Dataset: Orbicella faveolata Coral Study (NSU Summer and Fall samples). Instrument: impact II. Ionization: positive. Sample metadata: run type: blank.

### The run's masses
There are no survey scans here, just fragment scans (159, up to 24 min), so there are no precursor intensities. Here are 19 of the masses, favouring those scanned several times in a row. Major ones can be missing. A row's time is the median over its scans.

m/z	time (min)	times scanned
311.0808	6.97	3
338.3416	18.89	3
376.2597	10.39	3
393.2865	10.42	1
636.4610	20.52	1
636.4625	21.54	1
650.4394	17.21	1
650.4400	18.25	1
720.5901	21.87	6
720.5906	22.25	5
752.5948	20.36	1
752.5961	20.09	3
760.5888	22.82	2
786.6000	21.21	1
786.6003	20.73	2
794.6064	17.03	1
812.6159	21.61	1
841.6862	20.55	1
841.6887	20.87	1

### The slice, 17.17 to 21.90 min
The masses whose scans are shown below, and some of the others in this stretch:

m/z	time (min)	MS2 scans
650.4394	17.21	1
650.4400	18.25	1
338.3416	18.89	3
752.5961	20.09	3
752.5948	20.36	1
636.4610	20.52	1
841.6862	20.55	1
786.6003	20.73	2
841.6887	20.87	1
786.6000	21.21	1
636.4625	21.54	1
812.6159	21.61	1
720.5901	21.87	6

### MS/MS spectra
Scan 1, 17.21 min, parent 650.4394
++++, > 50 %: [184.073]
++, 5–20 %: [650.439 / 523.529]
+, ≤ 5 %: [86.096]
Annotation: Probably PC 25:1;O, C33H64NO9P, as [M+H]+. (p = 0.81).
Annotated peaks: 86.096 C5H12N+; 184.073 C5H15NO4P+; 650.439 precursor

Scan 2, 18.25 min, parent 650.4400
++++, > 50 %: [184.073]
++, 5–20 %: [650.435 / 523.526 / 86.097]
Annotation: Probably PC 25:1;O, C33H64NO9P, as [M+H]+. (p = 0.81).
Annotated peaks: 86.097 C5H12N+; 184.073 C5H15NO4P+; 650.435 precursor

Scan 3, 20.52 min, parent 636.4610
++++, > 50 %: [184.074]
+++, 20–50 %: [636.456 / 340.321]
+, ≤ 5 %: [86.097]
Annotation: Likely formula C33H66NO8P ([M+H]+, ion C33H67NO8P+). (p = 0.81).
Annotated peaks: 86.097 C5H12N+; 184.074 C5H15NO4P+; 340.321 C21H42NO2+; 636.456 precursor

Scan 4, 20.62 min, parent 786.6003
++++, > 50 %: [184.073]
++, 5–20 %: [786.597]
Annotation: Ion formula C44H85NO8P+; adduct and structure open. (p = 1.00). Class: Glycerophospholipids.
Annotated peaks: 184.073 C5H15NO4P+; 786.597 precursor

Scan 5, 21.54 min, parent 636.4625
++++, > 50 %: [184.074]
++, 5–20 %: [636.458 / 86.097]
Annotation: [M+H]+ of PC 25:0, C33H66NO8P. (p = 0.97).
Annotated peaks: 86.097 C5H12N+; 184.074 C5H15NO4P+; 636.458 precursor

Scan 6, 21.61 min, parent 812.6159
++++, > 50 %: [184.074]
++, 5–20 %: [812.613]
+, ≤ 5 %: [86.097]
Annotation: Likely formula C46H86NO8P ([M+H]+, ion C46H87NO8P+). (p = 0.89). Class: Glycerophospholipids.
Annotated peaks: 86.097 C5H12N+; 184.074 C5H15NO4P+; 812.613 precursor

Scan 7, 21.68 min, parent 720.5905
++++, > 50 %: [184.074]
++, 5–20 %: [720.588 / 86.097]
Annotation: Ion formula C40H83NO7P+; adduct and structure open. (p = 0.93). Class: Glycerophospholipids. A better scan would help confirm this.
Annotated peaks: 86.097 C5H12N+; 184.074 C5H15NO4P+; 720.588 precursor

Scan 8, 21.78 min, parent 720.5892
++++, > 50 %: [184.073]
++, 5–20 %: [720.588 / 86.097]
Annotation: Ion formula C40H83NO7P+; adduct and structure open. (p = 1.00). Class: Glycerophospholipids.
Annotated peaks: 86.097 C5H12N+; 184.073 C5H15NO4P+; 720.588 precursor

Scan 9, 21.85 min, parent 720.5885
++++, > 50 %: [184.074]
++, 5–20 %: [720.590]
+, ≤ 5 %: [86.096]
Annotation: Ion formula C40H83NO7P+; adduct and structure open. (p = 0.94). Class: Glycerophospholipids. A better scan would help confirm this.
Annotated peaks: 86.096 C5H12N+; 184.074 C5H15NO4P+; 720.590 precursor

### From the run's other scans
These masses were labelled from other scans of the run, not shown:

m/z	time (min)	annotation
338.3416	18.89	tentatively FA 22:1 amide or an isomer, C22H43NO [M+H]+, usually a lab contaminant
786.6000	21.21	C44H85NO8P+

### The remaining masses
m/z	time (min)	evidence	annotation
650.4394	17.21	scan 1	likely PC 25:1;O, C33H64NO9P [M+H]+
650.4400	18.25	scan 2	likely PC 25:1;O, C33H64NO9P [M+H]+
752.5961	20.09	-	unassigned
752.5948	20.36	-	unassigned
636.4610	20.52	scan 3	probably C33H66NO8P [M+H]+
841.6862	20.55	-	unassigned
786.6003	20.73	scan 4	C44H85NO8P+
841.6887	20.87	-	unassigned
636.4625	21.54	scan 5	PC 25:0, C33H66NO8P [M+H]+
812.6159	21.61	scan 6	probably C46H86NO8P [M+H]+
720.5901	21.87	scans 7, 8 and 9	probably C40H83NO7P+